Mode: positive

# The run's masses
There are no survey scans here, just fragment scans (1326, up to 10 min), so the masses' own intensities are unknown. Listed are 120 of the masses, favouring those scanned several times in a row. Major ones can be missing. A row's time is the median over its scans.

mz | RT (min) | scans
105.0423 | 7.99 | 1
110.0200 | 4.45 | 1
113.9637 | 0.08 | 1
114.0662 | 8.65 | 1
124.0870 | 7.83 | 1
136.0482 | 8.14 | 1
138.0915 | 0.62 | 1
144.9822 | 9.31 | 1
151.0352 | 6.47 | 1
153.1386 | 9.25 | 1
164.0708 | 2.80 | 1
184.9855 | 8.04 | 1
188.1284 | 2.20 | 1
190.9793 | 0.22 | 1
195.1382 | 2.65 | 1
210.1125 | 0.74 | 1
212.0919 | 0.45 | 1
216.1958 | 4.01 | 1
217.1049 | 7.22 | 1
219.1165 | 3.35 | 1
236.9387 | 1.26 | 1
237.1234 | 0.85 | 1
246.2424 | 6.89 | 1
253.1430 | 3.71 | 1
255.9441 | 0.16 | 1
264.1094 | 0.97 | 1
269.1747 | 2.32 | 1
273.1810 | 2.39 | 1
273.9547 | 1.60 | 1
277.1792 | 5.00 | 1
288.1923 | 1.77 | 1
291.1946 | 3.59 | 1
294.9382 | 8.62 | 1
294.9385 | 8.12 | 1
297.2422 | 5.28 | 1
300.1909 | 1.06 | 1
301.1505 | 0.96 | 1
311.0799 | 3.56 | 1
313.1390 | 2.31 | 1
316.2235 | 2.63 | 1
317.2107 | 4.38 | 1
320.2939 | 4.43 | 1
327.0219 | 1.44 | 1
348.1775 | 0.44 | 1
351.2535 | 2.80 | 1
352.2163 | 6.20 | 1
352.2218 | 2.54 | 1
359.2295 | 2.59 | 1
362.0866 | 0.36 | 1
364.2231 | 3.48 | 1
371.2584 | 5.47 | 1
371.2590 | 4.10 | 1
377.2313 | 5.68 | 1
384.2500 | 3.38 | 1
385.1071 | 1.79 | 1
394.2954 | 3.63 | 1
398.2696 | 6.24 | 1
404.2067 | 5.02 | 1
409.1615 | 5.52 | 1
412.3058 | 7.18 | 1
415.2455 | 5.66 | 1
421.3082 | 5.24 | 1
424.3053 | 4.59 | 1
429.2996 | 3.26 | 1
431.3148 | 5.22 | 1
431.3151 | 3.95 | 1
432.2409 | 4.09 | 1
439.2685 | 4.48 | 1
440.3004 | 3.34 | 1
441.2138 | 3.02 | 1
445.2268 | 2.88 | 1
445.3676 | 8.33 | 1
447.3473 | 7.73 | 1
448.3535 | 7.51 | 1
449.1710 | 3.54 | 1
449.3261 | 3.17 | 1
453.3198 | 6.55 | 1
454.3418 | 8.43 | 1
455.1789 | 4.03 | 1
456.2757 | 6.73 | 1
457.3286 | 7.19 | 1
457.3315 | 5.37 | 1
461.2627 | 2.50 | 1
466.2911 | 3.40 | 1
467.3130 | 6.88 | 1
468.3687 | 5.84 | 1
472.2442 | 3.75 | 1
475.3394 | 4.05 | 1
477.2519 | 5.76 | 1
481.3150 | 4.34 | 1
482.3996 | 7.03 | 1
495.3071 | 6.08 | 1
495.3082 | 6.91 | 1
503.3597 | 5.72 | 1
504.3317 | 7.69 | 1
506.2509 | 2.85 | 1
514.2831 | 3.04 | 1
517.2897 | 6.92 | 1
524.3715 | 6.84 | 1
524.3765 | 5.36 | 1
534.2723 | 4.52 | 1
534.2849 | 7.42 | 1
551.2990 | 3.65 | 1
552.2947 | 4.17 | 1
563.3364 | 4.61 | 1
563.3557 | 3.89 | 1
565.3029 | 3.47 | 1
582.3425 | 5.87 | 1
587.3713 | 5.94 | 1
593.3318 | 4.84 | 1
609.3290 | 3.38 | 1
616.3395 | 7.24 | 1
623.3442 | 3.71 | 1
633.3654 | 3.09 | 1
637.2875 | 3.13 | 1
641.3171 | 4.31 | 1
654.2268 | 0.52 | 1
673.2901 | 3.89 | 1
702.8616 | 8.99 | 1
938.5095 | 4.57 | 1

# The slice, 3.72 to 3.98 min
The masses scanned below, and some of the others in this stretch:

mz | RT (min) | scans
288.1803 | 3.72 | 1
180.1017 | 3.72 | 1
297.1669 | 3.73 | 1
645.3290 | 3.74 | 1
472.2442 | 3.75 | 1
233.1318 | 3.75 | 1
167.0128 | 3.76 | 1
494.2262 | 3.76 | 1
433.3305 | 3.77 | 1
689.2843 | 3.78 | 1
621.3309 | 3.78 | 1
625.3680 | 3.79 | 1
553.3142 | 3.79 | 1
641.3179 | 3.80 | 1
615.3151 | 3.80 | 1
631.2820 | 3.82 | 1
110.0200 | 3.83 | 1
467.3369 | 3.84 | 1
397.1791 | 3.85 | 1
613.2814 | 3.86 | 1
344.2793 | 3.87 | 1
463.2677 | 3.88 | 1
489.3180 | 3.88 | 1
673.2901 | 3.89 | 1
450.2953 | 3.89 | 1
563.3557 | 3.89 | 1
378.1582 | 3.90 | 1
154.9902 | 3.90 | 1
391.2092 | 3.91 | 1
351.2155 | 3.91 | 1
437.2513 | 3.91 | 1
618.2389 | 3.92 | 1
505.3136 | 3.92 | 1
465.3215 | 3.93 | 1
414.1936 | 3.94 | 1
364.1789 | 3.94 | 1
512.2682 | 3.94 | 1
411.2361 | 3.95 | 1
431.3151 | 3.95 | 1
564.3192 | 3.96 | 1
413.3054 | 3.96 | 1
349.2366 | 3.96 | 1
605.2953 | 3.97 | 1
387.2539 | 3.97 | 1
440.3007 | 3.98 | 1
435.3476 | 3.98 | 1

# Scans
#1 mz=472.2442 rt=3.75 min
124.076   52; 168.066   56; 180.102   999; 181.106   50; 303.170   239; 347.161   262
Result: Tentative composition C25H34N3O6+. This ion alone may not settle the call.
Peak assignments:
347.161 = C18H23N2O5+
303.170 = C17H23N2O3+
180.102 = C10H14NO2+
168.066 = C8H10NO3+
124.076 = C7H10NO+

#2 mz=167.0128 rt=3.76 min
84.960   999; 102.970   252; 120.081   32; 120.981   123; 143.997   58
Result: Reads as inorganic or metal-containing ion.

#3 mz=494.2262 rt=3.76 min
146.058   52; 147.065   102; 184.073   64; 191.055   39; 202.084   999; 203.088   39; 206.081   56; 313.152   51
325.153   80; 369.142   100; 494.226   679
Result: Tentative composition C25H33N3NaO6+. This ion alone may not settle the call.
Peak assignments:
494.226 = C25H33N3NaO6+ precursor
369.142 = C18H22N2NaO5+
325.153 = C17H22N2NaO3+
313.152 = C16H22N2NaO3+
206.081 = C11H12NO3+
202.084 = C10H13NNaO2+
147.065 = C6H11O4+
146.058 = C7H9NNaO+

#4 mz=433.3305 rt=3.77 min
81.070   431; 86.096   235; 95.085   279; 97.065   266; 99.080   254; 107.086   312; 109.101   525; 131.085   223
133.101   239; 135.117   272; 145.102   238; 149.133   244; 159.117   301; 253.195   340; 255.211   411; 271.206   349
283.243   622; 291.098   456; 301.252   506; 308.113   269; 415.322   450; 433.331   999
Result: Fragments with one fitting formula: 159.117 C12H15+, 149.133 C11H17+, 145.102 C11H13+, 135.117 C10H15+, 133.101 C10H13+, 131.085 C10H11+, 109.101 C8H13+, 107.086 C8H11+, 97.065 C6H9O+, 95.085 C7H11+, 86.096 C5H12N+, 81.070 C6H9+. Formula: undetermined. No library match.

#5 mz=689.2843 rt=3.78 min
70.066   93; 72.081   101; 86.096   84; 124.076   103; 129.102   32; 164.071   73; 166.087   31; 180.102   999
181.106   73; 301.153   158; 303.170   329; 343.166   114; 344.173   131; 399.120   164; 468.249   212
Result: Fragments with one fitting formula: 86.096 C5H12N+, 72.081 C4H10N+, 70.066 C4H8N+. Formula: undetermined. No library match.

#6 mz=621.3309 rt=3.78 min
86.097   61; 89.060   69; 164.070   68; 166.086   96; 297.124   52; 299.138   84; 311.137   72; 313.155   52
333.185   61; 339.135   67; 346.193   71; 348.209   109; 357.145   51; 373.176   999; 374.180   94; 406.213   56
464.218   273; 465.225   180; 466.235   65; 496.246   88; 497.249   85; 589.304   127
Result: Tentative composition C34H45N4O7+.
Peak assignments:
589.304 = C33H41N4O6+ (loss of CH4O)
466.235 = C26H32N3O5+
465.225 = C26H31N3O5+•
464.218 = C26H30N3O5+
406.213 = C24H28N3O3+
373.176 = C20H25N2O5+
357.145 = C19H21N2O5+
346.193 = C22H24N3O+
339.135 = C19H19N2O4+
333.185 = C23H25O2+
313.155 = C18H21N2O3+
299.138 = C17H19N2O3+
297.124 = C17H17N2O3+
166.086 = C9H12NO2+
164.070 = C9H10NO2+
86.097 = C5H12N+

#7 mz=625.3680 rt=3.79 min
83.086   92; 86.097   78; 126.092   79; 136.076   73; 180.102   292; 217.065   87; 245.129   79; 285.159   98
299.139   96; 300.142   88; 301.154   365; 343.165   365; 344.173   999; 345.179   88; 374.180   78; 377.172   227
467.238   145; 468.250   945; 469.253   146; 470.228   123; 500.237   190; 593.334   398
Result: Fragments with one fitting formula: 126.092 C7H12NO+, 86.097 C5H12N+, 83.086 C6H11+. Formula: undetermined. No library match.

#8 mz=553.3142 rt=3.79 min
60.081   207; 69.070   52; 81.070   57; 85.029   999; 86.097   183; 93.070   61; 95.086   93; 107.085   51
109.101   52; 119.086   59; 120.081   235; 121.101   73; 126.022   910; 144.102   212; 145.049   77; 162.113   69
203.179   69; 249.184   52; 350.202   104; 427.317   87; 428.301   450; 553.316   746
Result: Tentative composition C25H49N2O9S+.
Ranked candidates for C25H48N2O9S [M+H]+:
C[N+](C)(C)CC(CC(=O)[O-])OC(=O)CC(O)CCCCCCCCCCCCC(=O)NCCS(=O)(=O)O (in silico) 12%
something else 88%
Peak assignments:
553.316 = C25H49N2O9S+ precursor
428.301 = C23H42NO6+
427.317 = C23H43N2O5+
350.202 = C16H32NO5S+
249.184 = C16H25O2+
203.179 = C15H23+
162.113 = C7H16NO3+
145.049 = C6H9O4+
144.102 = C7H14NO2+
126.022 = C2H8NO3S+
121.101 = C9H13+
120.081 = C8H10N+
119.086 = C9H11+
109.101 = C8H13+
107.085 = C8H11+
95.086 = C7H11+
93.070 = C7H9+
86.097 = C5H12N+
85.029 = C4H5O2+
81.070 = C6H9+
69.070 = C5H9+
60.081 = C3H10N+

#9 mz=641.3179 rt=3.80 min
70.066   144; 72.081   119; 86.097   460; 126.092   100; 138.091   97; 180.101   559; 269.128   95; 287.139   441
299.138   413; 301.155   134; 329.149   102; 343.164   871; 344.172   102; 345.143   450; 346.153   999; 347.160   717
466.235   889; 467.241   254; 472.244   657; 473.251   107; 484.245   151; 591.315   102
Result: Fragments with one fitting formula: 126.092 C7H12NO+, 86.097 C5H12N+, 72.081 C4H10N+, 70.066 C4H8N+. Formula: undetermined. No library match.

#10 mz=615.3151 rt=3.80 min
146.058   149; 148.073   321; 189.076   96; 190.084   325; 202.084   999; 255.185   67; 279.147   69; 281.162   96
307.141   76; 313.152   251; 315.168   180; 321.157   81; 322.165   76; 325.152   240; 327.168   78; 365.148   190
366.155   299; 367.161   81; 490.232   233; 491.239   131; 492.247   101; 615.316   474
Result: Tentatively Urobilinogen, CCC1=C(C)C(Cc2[nH]c(Cc3[nH]c(CC4NC(=O)C(C)=C4CC)c(C)c3CCC(=O)O)c(CCC(=O)O)c2C)NC1=O (C33H44N4O6, [M+Na]+).
Ranked candidates for C33H44N4O6 [M+Na]+:
Urobilinogen, CCC1=C(C)C(Cc2[nH]c(Cc3[nH]c(CC4NC(=O)C(C)=C4CC)c(C)c3CCC(=O)O)c(CCC(=O)O)c2C)NC1=O 64%
CCC1=C(C)C(Cc2[nH]c(Cc3[nH]c(CC4NC(=O)C(CC)=C4C)c(C)c3CCC(=O)O)c(CCC(=O)O)c2C)NC1=O 4%
something else 32%
Peak assignments:
615.316 = C33H44N4NaO6+ precursor
492.247 = C26H35N3NaO5+
491.239 = C28H36NaO6+
322.165 = C17H24NO5+
255.185 = C17H23N2+
202.084 = C10H13NNaO2+
190.084 = C9H13NNaO2+
189.076 = C8H13O5+
148.073 = C7H11NNaO+
146.058 = C7H9NNaO+

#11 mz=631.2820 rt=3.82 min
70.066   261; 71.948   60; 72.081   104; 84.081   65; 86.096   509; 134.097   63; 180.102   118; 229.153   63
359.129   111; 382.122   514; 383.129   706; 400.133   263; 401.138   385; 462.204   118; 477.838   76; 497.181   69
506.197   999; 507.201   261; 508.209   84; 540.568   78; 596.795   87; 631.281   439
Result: Fragments with one fitting formula: 134.097 C9H12N+, 86.096 C5H12N+, 84.081 C5H10N+, 72.081 C4H10N+, 70.066 C4H8N+. Formula: undetermined. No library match.

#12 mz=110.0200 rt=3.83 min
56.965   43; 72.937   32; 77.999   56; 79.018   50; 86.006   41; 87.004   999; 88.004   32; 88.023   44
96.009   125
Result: Reads as inorganic or metal-containing ion. This scan alone may not settle the call.

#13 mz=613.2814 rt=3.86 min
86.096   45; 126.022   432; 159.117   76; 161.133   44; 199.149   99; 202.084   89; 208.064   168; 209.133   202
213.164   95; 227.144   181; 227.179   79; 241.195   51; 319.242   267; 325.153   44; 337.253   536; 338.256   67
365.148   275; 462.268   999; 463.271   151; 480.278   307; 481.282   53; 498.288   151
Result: Tentatively 3-Sulfocholyltaurine, CC(CCC(=O)NCCS(=O)(=O)O)C1CCC2C3C(O)CC4CC(OS(=O)(=O)O)CCC4(C)C3CC(O)C12C or a related isomer (C26H45NO10S2, [M+NH4]+). Class: Steroids and steroid derivatives.
Ranked candidates for C26H45NO10S2 [M+NH4]+:
3-Sulfocholyltaurine, CC(CCC(=O)NCCS(=O)(=O)O)C1CCC2C3C(O)CC4CC(OS(=O)(=O)O)CCC4(C)C3CC(O)C12C 28%
CC(CCC(=O)NCCS(=O)(=O)O)C1CCC2C3C(OS(=O)(=O)O)CC4CC(O)CCC4(C)C3CC(O)C12C 14%
CC(CCC(=O)NCCS(=O)(=O)O)C1CCC2C3C(O)CC4CC(O)CCC4(C)C3CC(OS(=O)(=O)O)C12C (in silico) 3%
something else 55%
Peak assignments:
462.268 = C22H40NO9+
241.195 = C18H25+
227.179 = C17H23+
227.144 = C16H19O+
213.164 = C16H21+
208.064 = C7H14NO4S+
199.149 = C15H19+
161.133 = C12H17+
159.117 = C12H15+
126.022 = C2H8NO3S+
86.096 = C5H12N+

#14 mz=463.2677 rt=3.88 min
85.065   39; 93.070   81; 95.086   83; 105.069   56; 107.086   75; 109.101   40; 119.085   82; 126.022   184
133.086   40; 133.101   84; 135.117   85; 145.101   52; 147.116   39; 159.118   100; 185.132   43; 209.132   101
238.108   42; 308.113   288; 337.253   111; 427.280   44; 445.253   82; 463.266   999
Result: Fragments with one fitting formula: 159.118 C12H15+, 145.101 C11H13+, 135.117 C10H15+, 133.101 C10H13+, 133.086 C6H13O3+, 119.085 C9H11+, 109.101 C8H13+, 107.086 C8H11+, 105.069 C8H9+, 95.086 C7H11+, 93.070 C7H9+, 85.065 C5H9O+. Formula: undetermined. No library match.

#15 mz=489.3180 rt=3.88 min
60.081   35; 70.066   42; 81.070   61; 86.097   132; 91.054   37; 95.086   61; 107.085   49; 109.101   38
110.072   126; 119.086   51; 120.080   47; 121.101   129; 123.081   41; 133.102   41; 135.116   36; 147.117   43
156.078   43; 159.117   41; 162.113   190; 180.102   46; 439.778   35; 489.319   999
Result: Fragments with one fitting formula: 162.113 C7H16NO3+, 159.117 C12H15+, 147.117 C11H15+, 135.116 C10H15+, 133.102 C10H13+, 121.101 C9H13+, 120.080 C8H10N+, 119.086 C9H11+, 109.101 C8H13+, 107.085 C8H11+, 95.086 C7H11+, 91.054 C7H7+, 86.097 C5H12N+, 81.070 C6H9+, 70.066 C4H8N+, 60.081 C3H10N+. Formula candidates: C24H45N2O8+ 0.23. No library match.

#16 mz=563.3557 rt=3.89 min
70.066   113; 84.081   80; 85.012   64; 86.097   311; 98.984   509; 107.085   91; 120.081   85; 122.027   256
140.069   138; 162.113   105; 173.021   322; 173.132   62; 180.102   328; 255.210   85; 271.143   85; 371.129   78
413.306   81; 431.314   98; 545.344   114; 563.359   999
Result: Losses from the precursor: H2O to 545.344, C5H8O4 to 431.314. Fragments with one fitting formula: 173.132 C13H17+, 120.081 C8H10N+, 107.085 C8H11+, 86.097 C5H12N+, 84.081 C5H10N+, 70.066 C4H8N+. Formula: undetermined. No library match.

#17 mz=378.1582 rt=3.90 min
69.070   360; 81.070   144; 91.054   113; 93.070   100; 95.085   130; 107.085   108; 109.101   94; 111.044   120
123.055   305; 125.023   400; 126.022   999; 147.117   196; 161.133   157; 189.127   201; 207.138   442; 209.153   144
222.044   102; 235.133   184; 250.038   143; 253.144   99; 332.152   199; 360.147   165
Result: Losses from the precursor: H2O to 360.147, CH2O2 to 332.152. Formula candidates: C16H28NO7S+ 0.62; C19H25ClN3O3+ 0.22; C18H25N3O4P+ 0.12. The first would be C16H27NO7S as [M+H]+. If C16H28NO7S+: assigned ions: 360.147 C16H26NO6S+, 332.152 C15H26NO5S+, 253.144 C14H21O4+, 250.038 C8H12NO6S+, 235.133 C14H19O3+, 222.044 C7H12NO5S+, 209.153 C13H21O2+, 207.138 C13H19O2+, 189.127 C13H17O+, 161.133 C12H17+, 147.117 C11H15+, 126.022 C2H8NO3S+, 125.023 C6H5O3+, 111.044 C6H7O2+, 109.101 C8H13+, 107.085 C8H11+, 95.085 C7H11+, 93.070 C7H9+, 91.054 C7H7+, 81.070 C6H9+, 69.070 C5H9+. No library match.

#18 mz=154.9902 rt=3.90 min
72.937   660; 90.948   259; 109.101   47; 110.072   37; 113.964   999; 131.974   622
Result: Reads as inorganic or metal-containing ion.

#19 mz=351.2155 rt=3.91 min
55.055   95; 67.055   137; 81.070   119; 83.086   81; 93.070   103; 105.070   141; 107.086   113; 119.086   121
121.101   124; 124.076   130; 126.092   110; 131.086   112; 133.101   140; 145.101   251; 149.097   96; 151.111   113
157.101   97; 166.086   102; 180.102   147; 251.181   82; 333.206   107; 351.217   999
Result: C20H31O5+; most likely C20H30O5 as [M+H]+. No structure assigned.
Ranked candidates for C20H30O5 [M+H]+:
CC1C2=CC(=O)OC2(O)CC2C1C(O)CC1C(C)(CO)CCCC21C 6%
C=C1CCC(O)C2(C)CCC(C(=C)C(=O)O2)C(O)CC2(C)CCC1O2 4%
CC1=CC2OC(=O)C(C)=C2CCC(C)(O)C2CCC(C)(O2)C(O)CC1 4%
something else 86%
Peak assignments:
351.217 = C20H31O5+ precursor
333.206 = C20H29O4+ (loss of H2O)
251.181 = C19H23+
157.101 = C12H13+
151.111 = C10H15O+
149.097 = C10H13O+
145.101 = C11H13+
133.101 = C10H13+
131.086 = C10H11+
121.101 = C9H13+
119.086 = C9H11+
107.086 = C8H11+
105.070 = C8H9+
93.070 = C7H9+
83.086 = C6H11+
81.070 = C6H9+
67.055 = C5H7+
55.055 = C4H7+

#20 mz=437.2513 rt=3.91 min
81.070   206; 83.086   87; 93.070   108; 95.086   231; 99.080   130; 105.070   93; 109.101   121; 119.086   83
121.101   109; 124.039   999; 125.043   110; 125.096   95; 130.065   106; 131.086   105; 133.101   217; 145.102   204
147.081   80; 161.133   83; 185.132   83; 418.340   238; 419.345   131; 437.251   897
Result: Fragments with one fitting formula: 161.133 C12H17+, 145.102 C11H13+, 133.101 C10H13+, 131.086 C10H11+, 130.065 C9H8N+, 125.096 C8H13O+, 124.039 C6H6NO2+, 121.101 C9H13+, 119.086 C9H11+, 109.101 C8H13+, 105.070 C8H9+, 95.086 C7H11+, 93.070 C7H9+, 83.086 C6H11+, 81.070 C6H9+. Formula: undetermined. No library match.

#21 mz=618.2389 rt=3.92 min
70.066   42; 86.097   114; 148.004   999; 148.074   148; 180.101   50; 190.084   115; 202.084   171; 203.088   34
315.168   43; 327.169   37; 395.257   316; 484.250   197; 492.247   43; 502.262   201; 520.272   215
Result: Tentatively 3-Sulfocholyltaurine, CC(CCC(=O)NCCS(=O)(=O)O)C1CCC2C3C(O)CC4CC(OS(=O)(=O)O)CCC4(C)C3CC(O)C12C or a related isomer (C26H45NO10S2, [M+Na]+). Class: Steroids and steroid derivatives.
Ranked candidates for C26H45NO10S2 [M+Na]+:
3-Sulfocholyltaurine, CC(CCC(=O)NCCS(=O)(=O)O)C1CCC2C3C(O)CC4CC(OS(=O)(=O)O)CCC4(C)C3CC(O)C12C 13%
CC(CCC(=O)NCCS(=O)(=O)O)C1CCC2C3C(OS(=O)(=O)O)CC4CC(O)CCC4(C)C3CC(O)C12C 9%
CC(CCC(=O)NCCS(=O)(=O)O)C1CCC2C3C(OS(=O)(=O)O)C(O)C4CC(O)CCC4(C)C3CCC12C 7%
something else 71%
Peak assignments:
520.272 = C26H43NNaO6S+ (loss of H2O4S)
492.247 = C23H42NO6S2+
202.084 = C10H13NNaO2+
190.084 = C9H13NNaO2+
180.101 = C10H14NO2+
148.074 = C7H11NNaO+
86.097 = C5H12N+
70.066 = C4H8N+

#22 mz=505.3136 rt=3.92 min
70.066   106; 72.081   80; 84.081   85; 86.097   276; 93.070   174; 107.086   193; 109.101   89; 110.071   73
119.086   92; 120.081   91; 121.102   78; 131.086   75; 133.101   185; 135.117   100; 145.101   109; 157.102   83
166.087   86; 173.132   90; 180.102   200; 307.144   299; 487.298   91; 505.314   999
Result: Fragments with one fitting formula: 173.132 C13H17+, 157.102 C12H13+, 145.101 C11H13+, 135.117 C10H15+, 133.101 C10H13+, 131.086 C10H11+, 121.102 C9H13+, 120.081 C8H10N+, 119.086 C9H11+, 109.101 C8H13+, 107.086 C8H11+, 93.070 C7H9+, 86.097 C5H12N+, 84.081 C5H10N+, 72.081 C4H10N+, 70.066 C4H8N+. Formula: undetermined. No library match.

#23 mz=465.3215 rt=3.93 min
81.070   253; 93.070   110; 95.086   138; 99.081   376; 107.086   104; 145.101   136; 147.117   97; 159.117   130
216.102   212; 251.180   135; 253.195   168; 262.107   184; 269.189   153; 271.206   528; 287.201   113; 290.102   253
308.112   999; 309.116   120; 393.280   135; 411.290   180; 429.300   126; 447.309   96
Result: Tentative composition C27H45O6+. Class: Steroids and steroid derivatives.
Peak assignments:
447.309 = C27H43O5+ (loss of H2O)
429.300 = C27H41O4+ (loss of 2 H2O)
411.290 = C27H39O3+ (loss of 3 H2O)
393.280 = C27H37O2+
287.201 = C19H27O2+
271.206 = C19H27O+
253.195 = C19H25+
251.180 = C19H23+
159.117 = C12H15+
147.117 = C11H15+
145.101 = C11H13+
107.086 = C8H11+
99.081 = C6H11O+
95.086 = C7H11+
93.070 = C7H9+
81.070 = C6H9+

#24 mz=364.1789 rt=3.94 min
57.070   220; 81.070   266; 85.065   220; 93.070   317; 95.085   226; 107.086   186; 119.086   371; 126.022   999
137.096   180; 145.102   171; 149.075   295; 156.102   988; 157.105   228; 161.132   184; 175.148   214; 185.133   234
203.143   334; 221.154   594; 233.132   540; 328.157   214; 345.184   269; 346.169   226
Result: Tentatively the lipid FA 14:2;O2 amide of taurine (C16H29NO6S, [M+H]+).
Peak assignments:
346.169 = C16H28NO5S+ (loss of H2O)
328.157 = C16H26NO4S+ (loss of 2 H2O)
221.154 = C14H21O2+
203.143 = C14H19O+
185.133 = C14H17+
175.148 = C13H19+
161.132 = C12H17+
156.102 = C8H14NO2+
145.102 = C11H13+
137.096 = C9H13O+
126.022 = C2H8NO3S+
119.086 = C9H11+
107.086 = C8H11+
95.085 = C7H11+
93.070 = C7H9+
85.065 = C5H9O+
81.070 = C6H9+
57.070 = C4H9+

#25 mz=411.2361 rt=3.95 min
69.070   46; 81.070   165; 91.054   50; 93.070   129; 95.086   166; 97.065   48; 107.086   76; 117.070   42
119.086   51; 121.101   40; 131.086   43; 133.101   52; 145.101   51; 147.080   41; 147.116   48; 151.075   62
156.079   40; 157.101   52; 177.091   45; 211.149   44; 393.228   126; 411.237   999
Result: Fragments with one fitting formula: 157.101 C12H13+, 147.116 C11H15+, 145.101 C11H13+, 133.101 C10H13+, 131.086 C10H11+, 121.101 C9H13+, 119.086 C9H11+, 117.070 C9H9+, 107.086 C8H11+, 97.065 C6H9O+, 95.086 C7H11+, 93.070 C7H9+, 91.054 C7H7+, 81.070 C6H9+, 69.070 C5H9+. Formula: undetermined. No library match.

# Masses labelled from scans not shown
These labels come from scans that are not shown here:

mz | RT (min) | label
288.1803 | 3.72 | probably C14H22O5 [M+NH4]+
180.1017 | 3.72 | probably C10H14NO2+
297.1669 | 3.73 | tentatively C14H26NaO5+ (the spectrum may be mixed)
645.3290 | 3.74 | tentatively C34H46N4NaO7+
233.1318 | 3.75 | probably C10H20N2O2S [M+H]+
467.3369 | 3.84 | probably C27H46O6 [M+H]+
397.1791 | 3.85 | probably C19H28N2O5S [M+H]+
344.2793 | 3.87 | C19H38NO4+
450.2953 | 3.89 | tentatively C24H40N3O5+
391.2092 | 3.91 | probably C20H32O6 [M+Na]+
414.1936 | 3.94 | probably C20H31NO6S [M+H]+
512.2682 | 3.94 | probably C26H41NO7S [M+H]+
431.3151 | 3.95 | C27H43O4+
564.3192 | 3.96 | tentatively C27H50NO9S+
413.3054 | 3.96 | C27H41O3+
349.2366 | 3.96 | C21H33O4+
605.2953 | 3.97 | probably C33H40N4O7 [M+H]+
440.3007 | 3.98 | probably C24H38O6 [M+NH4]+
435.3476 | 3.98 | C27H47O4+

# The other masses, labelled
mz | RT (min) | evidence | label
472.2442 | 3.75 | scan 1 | tentatively C25H34N3O6+
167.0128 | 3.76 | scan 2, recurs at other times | probably an inorganic or metal-containing ion (perhaps background, or a peak's tail)
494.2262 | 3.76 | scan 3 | tentatively C25H33N3NaO6+
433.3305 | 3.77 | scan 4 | unassigned
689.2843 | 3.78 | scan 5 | unassigned
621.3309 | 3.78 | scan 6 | tentatively C34H45N4O7+
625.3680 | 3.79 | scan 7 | unassigned
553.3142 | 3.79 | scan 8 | tentatively C25H49N2O9S+
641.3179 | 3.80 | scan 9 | unassigned
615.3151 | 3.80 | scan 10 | tentatively Urobilinogen, C33H44N4O6 [M+Na]+
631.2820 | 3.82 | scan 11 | unassigned
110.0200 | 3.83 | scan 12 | probably an inorganic or metal-containing ion
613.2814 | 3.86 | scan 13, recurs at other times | tentatively 3-Sulfocholyltaurine or an isomer, C26H45NO10S2 [M+NH4]+ (perhaps background, or a peak's tail)
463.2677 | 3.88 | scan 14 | unassigned
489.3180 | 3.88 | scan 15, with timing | probably [M+Na]+ of the molecule that gives 467.3369 (C27H46O6)
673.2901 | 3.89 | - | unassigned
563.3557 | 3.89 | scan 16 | unassigned
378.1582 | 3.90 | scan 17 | unassigned
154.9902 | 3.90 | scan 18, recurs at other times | probably an inorganic or metal-containing ion (perhaps background, or a peak's tail)
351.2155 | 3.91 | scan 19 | probably C20H30O5 [M+H]+
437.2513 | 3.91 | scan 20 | unassigned
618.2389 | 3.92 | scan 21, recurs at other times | tentatively 3-Sulfocholyltaurine or an isomer, C26H45NO10S2 [M+Na]+ (perhaps background, or a peak's tail)
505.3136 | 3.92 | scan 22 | unassigned
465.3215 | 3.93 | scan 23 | tentatively C27H45O6+
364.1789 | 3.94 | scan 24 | tentatively FA 14:2;O2 amide of taurine, C16H29NO6S [M+H]+
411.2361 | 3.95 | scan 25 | unassigned
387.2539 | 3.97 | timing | probably [M+H-2H2O]+ of the molecule that gives 440.3007 (C24H38O6)

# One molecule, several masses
- At 3.84 min, 2 masses probably come from one molecule, C27H46O6: 467.3369 [M+H]+ and 489.3180 [M+Na]+.
- At 3.98 min, 2 masses probably come from one molecule, C24H38O6: 440.3007 [M+NH4]+ and 387.2539 [M+H-2H2O]+.